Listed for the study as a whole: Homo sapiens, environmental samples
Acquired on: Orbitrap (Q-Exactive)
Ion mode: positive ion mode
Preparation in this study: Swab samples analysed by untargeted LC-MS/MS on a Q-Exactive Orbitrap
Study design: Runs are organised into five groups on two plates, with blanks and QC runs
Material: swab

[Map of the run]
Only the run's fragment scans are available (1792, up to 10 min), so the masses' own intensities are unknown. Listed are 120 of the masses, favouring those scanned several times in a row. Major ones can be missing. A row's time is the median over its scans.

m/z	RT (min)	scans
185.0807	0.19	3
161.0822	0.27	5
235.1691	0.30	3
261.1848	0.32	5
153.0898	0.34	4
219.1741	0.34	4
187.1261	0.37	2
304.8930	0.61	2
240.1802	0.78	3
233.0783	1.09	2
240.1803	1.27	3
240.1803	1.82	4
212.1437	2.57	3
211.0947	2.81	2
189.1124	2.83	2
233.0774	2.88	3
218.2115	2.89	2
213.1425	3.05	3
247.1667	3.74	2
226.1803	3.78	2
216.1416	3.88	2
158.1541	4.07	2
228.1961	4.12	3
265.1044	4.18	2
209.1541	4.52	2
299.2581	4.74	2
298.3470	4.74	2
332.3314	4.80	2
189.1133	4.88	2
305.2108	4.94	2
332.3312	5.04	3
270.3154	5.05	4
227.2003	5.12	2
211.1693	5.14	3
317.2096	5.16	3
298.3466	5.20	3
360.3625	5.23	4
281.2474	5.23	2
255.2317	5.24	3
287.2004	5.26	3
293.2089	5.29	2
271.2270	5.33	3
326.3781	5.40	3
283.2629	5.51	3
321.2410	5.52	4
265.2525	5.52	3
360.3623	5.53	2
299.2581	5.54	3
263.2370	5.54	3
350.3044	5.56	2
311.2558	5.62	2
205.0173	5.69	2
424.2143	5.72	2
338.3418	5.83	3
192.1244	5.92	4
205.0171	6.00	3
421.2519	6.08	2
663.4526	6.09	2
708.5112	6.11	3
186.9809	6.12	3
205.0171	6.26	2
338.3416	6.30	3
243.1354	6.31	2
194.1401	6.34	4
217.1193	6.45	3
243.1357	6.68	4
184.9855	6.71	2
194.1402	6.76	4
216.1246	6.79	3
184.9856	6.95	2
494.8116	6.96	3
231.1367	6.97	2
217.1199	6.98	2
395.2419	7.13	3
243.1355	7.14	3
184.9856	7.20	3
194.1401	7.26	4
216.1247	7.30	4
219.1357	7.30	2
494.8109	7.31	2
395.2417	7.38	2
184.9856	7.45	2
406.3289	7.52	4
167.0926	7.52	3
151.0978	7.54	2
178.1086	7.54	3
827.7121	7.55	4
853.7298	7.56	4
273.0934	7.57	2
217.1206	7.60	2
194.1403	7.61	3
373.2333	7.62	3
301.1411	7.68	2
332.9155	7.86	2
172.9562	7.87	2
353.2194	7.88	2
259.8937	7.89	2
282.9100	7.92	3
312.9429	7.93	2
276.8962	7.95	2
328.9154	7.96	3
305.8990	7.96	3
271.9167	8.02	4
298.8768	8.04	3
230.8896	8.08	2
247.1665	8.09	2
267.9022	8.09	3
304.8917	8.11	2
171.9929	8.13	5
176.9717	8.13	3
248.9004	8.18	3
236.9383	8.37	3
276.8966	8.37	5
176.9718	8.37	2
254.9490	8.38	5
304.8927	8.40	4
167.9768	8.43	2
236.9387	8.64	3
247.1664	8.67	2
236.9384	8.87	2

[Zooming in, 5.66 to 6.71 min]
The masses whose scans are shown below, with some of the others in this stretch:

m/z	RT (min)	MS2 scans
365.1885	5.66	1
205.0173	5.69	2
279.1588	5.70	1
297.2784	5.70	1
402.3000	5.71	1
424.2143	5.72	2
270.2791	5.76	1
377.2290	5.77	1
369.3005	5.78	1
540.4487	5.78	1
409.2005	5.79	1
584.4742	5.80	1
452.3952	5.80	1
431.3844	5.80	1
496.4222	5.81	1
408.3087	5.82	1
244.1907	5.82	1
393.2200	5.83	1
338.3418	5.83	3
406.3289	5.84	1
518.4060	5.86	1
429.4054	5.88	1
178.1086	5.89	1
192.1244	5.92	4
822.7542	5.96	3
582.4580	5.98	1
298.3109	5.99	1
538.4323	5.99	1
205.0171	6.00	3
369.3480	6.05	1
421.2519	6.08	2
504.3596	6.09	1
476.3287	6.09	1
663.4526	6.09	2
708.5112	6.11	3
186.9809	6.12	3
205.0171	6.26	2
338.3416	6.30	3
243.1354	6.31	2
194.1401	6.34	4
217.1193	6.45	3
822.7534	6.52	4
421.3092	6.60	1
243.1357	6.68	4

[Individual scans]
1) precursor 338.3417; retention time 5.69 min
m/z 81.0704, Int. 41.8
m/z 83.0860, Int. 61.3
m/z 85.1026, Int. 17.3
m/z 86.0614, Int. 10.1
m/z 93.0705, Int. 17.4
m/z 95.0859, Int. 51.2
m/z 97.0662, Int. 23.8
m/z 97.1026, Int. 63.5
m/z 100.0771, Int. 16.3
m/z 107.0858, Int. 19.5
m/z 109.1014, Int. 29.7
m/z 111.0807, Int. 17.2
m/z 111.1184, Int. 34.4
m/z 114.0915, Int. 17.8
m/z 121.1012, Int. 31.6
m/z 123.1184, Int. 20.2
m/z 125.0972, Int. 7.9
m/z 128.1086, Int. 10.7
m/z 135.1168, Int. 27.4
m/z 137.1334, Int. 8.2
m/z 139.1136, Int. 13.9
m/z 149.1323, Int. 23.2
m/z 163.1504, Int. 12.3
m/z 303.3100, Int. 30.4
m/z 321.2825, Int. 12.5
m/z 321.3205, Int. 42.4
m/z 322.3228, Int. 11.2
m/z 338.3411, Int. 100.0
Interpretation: The ion is C22H44NO+. (p = 1.00). Likely class: Fatty Acyls.
Annotated peaks: 81.0704 C6H9+; 83.0860 C6H11+; 93.0705 C7H9+; 95.0859 C7H11+; 107.0858 C8H11+; 109.1014 C8H13+; 111.0807 C7H11O+; 114.0915 C6H12NO+; 121.1012 C9H13+; 125.0972 C8H13O+; 135.1168 C10H15+; 137.1334 C10H17+; 149.1323 C11H17+; 338.3411 C22H44NO+ (precursor)

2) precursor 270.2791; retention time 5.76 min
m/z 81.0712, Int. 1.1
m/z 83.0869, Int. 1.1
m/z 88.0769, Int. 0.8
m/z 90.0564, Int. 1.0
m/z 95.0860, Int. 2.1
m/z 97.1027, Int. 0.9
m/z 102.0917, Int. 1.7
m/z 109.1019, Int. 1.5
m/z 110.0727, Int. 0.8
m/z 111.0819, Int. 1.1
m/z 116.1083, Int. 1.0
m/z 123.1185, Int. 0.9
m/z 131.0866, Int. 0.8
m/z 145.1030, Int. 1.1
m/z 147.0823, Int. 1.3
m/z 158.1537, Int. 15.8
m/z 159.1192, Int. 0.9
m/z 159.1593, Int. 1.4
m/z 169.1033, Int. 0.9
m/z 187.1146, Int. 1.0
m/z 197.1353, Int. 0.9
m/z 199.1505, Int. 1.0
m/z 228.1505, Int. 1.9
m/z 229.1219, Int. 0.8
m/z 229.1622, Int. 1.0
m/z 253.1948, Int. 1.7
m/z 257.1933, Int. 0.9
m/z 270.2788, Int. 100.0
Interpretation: Ion C17H36NO+, likely [M+H]+ of C17H35NO; structure open. (p = 0.98).
Annotated peaks: 88.0769 C4H10NO+; 95.0860 C7H11+; 102.0917 C5H12NO+; 109.1019 C8H13+; 158.1537 C9H20NO+; 270.2788 C17H36NO+ (precursor)
Possible structures for C17H35NO [M+H]+ (probability): 19% N-octylnonanamide, CCCCCCCCNC(=O)CCCCCCCC; 4% N-dodecylpentanamide, CCCCCCCCCCCCNC(=O)CCCC; 77% other

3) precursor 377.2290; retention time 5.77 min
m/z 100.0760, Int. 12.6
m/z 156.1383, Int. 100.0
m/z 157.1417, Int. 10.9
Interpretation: By mass alone: 156.1383 C9H18NO+, 100.0760 C5H10NO+. Ranked ion formulas (unconfirmed): C17H33N2O7+ 0.10. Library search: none.

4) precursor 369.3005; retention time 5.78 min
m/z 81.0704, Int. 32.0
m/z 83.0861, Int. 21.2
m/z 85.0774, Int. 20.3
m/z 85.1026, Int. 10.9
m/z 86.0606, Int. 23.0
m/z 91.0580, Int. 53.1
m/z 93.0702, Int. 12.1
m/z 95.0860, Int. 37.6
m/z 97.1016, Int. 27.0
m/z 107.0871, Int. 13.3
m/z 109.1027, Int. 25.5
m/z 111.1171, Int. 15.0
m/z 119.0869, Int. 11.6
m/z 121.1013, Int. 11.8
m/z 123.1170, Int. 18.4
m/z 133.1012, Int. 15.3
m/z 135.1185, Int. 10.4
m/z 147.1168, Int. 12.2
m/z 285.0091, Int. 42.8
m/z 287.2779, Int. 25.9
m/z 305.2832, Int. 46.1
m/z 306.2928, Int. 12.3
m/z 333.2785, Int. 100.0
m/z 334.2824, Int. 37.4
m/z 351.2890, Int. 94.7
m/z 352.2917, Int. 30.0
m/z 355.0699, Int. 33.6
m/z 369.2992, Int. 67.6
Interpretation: Ion C22H41O4+, likely [M+H]+ of C22H40O4; structure open.

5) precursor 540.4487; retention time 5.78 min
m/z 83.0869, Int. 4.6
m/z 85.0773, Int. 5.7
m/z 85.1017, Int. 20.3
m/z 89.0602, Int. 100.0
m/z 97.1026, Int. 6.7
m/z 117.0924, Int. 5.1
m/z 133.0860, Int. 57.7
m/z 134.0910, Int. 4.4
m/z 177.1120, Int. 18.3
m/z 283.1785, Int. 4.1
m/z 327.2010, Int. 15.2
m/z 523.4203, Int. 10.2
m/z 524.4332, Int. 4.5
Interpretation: [M+NH4]+ of C28H58O8; a weak lead is CCCCCCCCCCCCCCOCCOCCOCCOCCOCCOCCOCCO or something close to it. (p = 0.53). Likely class: Organooxygen compounds.
Annotated peaks: 85.1017 C6H13+; 523.4203 C28H59O8+ (NH3 lost)

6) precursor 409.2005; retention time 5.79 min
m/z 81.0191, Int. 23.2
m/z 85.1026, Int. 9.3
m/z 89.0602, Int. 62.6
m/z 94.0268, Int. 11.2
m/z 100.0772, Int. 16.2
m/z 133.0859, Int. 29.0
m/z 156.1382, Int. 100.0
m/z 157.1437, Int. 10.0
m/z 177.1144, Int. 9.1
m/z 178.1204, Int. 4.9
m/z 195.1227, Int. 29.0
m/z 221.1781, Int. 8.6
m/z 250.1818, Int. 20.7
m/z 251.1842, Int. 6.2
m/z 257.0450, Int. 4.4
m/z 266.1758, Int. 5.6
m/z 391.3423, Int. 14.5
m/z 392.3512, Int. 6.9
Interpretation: By mass alone: 133.0859 C6H13O3+, 89.0602 C4H9O2+. Commonly read as 133.0859 (polyethylene glycol unit), 89.0602 (polyethylene glycol unit), though other structures fit. No formula scored well. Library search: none.

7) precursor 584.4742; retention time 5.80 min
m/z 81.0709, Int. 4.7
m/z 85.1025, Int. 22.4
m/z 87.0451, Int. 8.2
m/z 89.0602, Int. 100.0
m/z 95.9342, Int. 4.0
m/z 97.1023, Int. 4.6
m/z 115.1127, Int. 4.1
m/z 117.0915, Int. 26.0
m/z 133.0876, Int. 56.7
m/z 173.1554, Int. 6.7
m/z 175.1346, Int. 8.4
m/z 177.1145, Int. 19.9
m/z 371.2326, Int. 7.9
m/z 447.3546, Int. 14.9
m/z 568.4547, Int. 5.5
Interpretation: Ion C30H66NO9+, likely [M+NH4]+ of C30H62O9; structure open. (p = 0.83). Likely class: Organooxygen compounds. A better scan would help confirm this.
Annotated peaks: 81.0709 C6H9+; 87.0451 C4H7O2+; 89.0602 C4H9O2+; 97.1023 C7H13+; 115.1127 C7H15O+; 117.0915 C6H13O2+; 177.1145 C11H15NO+•

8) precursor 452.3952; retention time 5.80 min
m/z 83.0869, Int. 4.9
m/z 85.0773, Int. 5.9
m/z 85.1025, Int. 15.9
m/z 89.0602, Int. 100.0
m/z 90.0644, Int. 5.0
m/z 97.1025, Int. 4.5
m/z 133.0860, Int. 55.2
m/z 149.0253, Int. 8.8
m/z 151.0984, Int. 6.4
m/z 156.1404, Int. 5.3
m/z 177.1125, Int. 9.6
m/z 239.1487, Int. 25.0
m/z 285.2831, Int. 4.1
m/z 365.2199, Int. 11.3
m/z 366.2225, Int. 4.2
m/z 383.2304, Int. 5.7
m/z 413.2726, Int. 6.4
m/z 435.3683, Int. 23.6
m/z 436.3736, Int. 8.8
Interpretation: [M+NH4]+ of C24H50O6; a weak lead is CCCCCCCCCCCCCCOCCOCCOCCOCCOCCO or something close to it. (p = 0.55). Likely class: Organooxygen compounds.
Annotated peaks: 239.1487 C10H23O6+; 435.3683 C24H51O6+ (NH3 lost)

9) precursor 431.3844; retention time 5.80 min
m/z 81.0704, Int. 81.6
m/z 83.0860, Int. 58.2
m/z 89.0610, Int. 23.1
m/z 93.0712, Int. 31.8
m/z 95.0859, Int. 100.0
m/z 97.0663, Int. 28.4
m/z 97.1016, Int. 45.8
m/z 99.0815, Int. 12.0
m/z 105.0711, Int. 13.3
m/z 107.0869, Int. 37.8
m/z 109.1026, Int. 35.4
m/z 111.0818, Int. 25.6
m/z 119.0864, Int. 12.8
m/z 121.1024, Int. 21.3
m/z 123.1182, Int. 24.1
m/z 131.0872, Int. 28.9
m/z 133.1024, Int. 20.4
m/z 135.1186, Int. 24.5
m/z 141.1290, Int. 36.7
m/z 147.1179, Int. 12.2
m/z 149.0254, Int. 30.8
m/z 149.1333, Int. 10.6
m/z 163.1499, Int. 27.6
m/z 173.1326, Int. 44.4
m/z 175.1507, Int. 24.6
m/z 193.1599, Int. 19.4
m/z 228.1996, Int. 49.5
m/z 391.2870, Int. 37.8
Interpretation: Best ion formula, uncertain: C24H51N2O4+. This ion alone may not settle the call.

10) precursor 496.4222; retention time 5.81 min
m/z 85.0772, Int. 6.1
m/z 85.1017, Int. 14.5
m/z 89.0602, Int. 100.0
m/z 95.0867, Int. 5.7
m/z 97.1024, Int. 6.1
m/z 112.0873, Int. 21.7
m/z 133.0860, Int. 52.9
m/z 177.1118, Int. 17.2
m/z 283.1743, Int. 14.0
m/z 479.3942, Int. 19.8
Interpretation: [M+NH4]+ of C26H54O7; a weak lead is 3,6,9,12,15,18-Hexaoxadotriacontan-1-ol, CCCCCCCCCCCCCCOCCOCCOCCOCCOCCOCCO or something close to it. (p = 0.58). Likely class: Organooxygen compounds.
Annotated peaks: 85.1017 C6H13+; 95.0867 C7H11+; 479.3942 C26H55O7+ (NH3 lost)

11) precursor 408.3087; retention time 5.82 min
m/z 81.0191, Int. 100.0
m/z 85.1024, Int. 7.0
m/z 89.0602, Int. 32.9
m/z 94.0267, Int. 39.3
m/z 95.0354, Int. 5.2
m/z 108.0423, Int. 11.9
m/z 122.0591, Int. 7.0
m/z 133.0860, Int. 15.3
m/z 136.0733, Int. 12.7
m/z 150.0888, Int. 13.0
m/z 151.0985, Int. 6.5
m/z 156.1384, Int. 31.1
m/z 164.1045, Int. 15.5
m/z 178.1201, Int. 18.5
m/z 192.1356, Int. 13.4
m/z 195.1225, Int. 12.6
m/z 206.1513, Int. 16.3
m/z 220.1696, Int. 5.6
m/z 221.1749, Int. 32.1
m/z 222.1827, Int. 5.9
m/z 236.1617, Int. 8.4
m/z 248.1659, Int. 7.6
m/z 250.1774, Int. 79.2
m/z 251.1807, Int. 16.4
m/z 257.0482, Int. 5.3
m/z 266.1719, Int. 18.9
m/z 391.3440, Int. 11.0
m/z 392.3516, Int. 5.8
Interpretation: By mass alone: 156.1384 C9H18NO+, 151.0985 C7H11N4+, 133.0860 C6H13O3+, 95.0354 C3H3N4+, 89.0602 C4H9O2+. Commonly read as 133.0860 (polyethylene glycol unit), 89.0602 (polyethylene glycol unit), though other structures fit. No formula scored well. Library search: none.

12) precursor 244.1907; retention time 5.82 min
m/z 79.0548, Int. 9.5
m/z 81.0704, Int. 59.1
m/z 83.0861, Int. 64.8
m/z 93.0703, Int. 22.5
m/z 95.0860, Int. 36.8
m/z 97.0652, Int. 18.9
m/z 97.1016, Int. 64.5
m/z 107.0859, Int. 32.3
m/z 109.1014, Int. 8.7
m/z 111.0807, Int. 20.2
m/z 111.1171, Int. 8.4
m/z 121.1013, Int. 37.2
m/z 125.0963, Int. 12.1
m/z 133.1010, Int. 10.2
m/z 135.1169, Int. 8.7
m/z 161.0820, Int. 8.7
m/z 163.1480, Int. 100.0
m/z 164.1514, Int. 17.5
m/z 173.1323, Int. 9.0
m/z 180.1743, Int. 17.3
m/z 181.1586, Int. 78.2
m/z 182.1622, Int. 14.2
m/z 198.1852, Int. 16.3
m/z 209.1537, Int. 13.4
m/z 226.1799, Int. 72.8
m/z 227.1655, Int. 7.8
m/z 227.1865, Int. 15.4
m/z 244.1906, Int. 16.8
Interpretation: Ion C13H26NO3+, likely [M+H]+ of C13H25NO3; structure open. (p = 0.85). Likely class: Fatty Acyls.
Annotated peaks: 79.0548 C6H7+; 81.0704 C6H9+; 83.0861 C6H11+; 93.0703 C7H9+; 95.0860 C7H11+; 97.0652 C6H9O+; 97.1016 C7H13+; 107.0859 C8H11+; 109.1014 C8H13+; 111.0807 C7H11O+; 111.1171 C8H15+; 121.1013 C9H13+; 125.0963 C8H13O+; 133.1010 C10H13+; 135.1169 C10H15+; 163.1480 C12H19+; 173.1323 C13H17+; 180.1743 C12H22N+ (CH2O2 + H2O lost); 181.1586 C12H21O+ (CH5NO2 lost); 198.1852 C12H24NO+ (CH2O2 lost); 209.1537 C13H21O2+ (H2O + NH3 lost); 226.1799 C13H24NO2+ (H2O lost); 227.1655 C13H23O3+ (NH3 lost); 244.1906 C13H26NO3+ (precursor)
Possible structures for C13H25NO3 [M+H]+ (probability): 14% 13-amino-13-oxotridecanoic acid, NC(=O)CCCCCCCCCCCC(=O)O (in silico); 86% other

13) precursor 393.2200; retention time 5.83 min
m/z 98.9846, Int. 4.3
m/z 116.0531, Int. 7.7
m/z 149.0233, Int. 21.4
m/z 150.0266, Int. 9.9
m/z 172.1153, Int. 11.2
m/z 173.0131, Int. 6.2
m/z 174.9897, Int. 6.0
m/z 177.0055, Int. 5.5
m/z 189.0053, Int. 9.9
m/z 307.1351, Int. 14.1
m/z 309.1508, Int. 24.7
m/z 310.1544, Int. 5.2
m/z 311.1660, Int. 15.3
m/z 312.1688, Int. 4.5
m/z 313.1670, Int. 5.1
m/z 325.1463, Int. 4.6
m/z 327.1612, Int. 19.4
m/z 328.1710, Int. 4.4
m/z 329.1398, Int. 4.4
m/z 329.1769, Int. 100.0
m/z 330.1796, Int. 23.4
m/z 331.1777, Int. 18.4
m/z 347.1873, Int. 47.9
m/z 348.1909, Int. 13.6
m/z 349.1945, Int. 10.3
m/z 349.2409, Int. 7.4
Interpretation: Reads as calcium adduct ion (CaC15H37N4O3S+). (p = 0.57)

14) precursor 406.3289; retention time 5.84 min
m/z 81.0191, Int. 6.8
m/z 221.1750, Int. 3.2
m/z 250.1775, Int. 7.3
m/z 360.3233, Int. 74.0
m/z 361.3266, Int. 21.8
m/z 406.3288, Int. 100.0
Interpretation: The ion is C23H45NNaO3+. This ion alone may not settle the call.

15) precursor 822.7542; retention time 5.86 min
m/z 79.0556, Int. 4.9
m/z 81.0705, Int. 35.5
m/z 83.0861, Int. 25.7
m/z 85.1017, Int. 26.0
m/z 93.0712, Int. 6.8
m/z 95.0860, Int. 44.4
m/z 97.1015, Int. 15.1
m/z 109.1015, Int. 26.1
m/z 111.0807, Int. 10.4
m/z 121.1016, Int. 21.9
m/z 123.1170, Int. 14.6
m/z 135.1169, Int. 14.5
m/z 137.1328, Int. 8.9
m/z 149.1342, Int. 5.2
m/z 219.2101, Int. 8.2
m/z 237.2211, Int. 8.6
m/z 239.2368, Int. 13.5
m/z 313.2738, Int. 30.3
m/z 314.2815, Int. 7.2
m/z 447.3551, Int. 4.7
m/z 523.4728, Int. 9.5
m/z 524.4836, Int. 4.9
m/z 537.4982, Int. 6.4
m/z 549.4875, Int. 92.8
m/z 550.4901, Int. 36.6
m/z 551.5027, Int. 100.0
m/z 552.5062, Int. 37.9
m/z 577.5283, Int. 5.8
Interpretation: Level 3: TG 48:1 | C51H96O6 | [M+NH4]+.
Annotated peaks: 81.0705 C6H9+; 83.0861 C6H11+; 85.1017 C6H13+; 95.0860 C7H11+; 97.1015 C7H13+; 109.1015 C8H13+; 111.0807 C7H11O+; 121.1016 C9H13+; 123.1170 C9H15+; 135.1169 C10H15+; 137.1328 C10H17+; 237.2211 C16H29O+; 239.2368 C16H31O+; 313.2738 C19H37O3+; 523.4728 C33H63O4+; 549.4875 C35H65O4+

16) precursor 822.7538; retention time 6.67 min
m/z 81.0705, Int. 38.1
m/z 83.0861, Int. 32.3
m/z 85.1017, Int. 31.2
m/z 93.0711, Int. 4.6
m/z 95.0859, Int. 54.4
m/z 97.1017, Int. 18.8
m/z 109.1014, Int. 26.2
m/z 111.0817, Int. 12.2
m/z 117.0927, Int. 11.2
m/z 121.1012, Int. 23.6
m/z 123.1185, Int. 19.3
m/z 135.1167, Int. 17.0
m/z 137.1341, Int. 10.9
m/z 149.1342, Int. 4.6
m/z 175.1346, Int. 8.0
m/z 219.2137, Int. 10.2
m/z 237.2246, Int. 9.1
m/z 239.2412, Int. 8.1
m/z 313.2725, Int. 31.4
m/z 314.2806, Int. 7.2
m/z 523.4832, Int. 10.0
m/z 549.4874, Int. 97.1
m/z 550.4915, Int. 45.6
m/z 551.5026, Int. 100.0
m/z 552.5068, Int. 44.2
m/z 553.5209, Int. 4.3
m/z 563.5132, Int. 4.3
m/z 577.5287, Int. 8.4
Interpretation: [M+NH4]+ of TG 48:1, C51H96O6 (rule-based lipid annotation).
Annotated peaks: 81.0705 C6H9+; 83.0861 C6H11+; 85.1017 C6H13+; 93.0711 C7H9+; 95.0859 C7H11+; 97.1017 C7H13+; 109.1014 C8H13+; 121.1012 C9H13+; 135.1167 C10H15+; 549.4874 C35H65O4+; 553.5209 C35H69O4+

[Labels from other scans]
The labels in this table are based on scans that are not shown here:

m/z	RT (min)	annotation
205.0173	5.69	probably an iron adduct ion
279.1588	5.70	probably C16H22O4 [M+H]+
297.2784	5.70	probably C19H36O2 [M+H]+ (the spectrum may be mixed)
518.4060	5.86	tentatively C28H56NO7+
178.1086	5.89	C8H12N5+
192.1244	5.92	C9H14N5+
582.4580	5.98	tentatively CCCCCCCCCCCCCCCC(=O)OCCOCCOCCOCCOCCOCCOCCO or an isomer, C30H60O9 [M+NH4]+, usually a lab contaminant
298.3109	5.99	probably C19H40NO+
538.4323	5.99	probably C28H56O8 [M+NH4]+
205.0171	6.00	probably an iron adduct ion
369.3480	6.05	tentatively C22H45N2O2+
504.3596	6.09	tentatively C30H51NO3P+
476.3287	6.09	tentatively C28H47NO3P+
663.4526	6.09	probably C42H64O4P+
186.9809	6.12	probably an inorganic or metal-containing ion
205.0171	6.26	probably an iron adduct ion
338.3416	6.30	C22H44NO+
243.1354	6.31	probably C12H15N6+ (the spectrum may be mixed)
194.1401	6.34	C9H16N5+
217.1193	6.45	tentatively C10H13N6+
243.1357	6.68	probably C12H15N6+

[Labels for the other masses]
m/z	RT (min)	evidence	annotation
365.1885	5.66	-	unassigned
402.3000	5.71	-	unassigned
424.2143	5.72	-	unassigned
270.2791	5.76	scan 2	probably C17H35NO [M+H]+
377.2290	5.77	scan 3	unassigned
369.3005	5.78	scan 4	probably C22H40O4 [M+H]+
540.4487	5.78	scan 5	tentatively CCCCCCCCCCCCCCOCCOCCOCCOCCOCCOCCOCCO or an isomer, C28H58O8 [M+NH4]+, usually a lab contaminant
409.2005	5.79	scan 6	unassigned
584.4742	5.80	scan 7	probably C30H62O9 [M+NH4]+
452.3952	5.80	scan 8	tentatively CCCCCCCCCCCCCCOCCOCCOCCOCCOCCO or an isomer, C24H50O6 [M+NH4]+, usually a lab contaminant
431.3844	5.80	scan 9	tentatively C24H51N2O4+
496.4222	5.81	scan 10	tentatively 3,6,9,12,15,18-Hexaoxadotriacontan-1-ol or an isomer, C26H54O7 [M+NH4]+, usually a lab contaminant
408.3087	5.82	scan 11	unassigned
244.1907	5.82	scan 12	probably C13H25NO3 [M+H]+
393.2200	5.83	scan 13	probably a calcium adduct ion
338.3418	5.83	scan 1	C22H44NO+
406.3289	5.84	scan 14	probably C23H45NNaO3+
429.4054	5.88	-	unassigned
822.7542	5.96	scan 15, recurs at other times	TG 48:1, C51H96O6 [M+NH4]+ (perhaps background, or a peak's tail)
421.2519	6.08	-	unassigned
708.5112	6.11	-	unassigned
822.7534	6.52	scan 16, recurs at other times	TG 48:1, C51H96O6 [M+NH4]+ (perhaps background, or a peak's tail)
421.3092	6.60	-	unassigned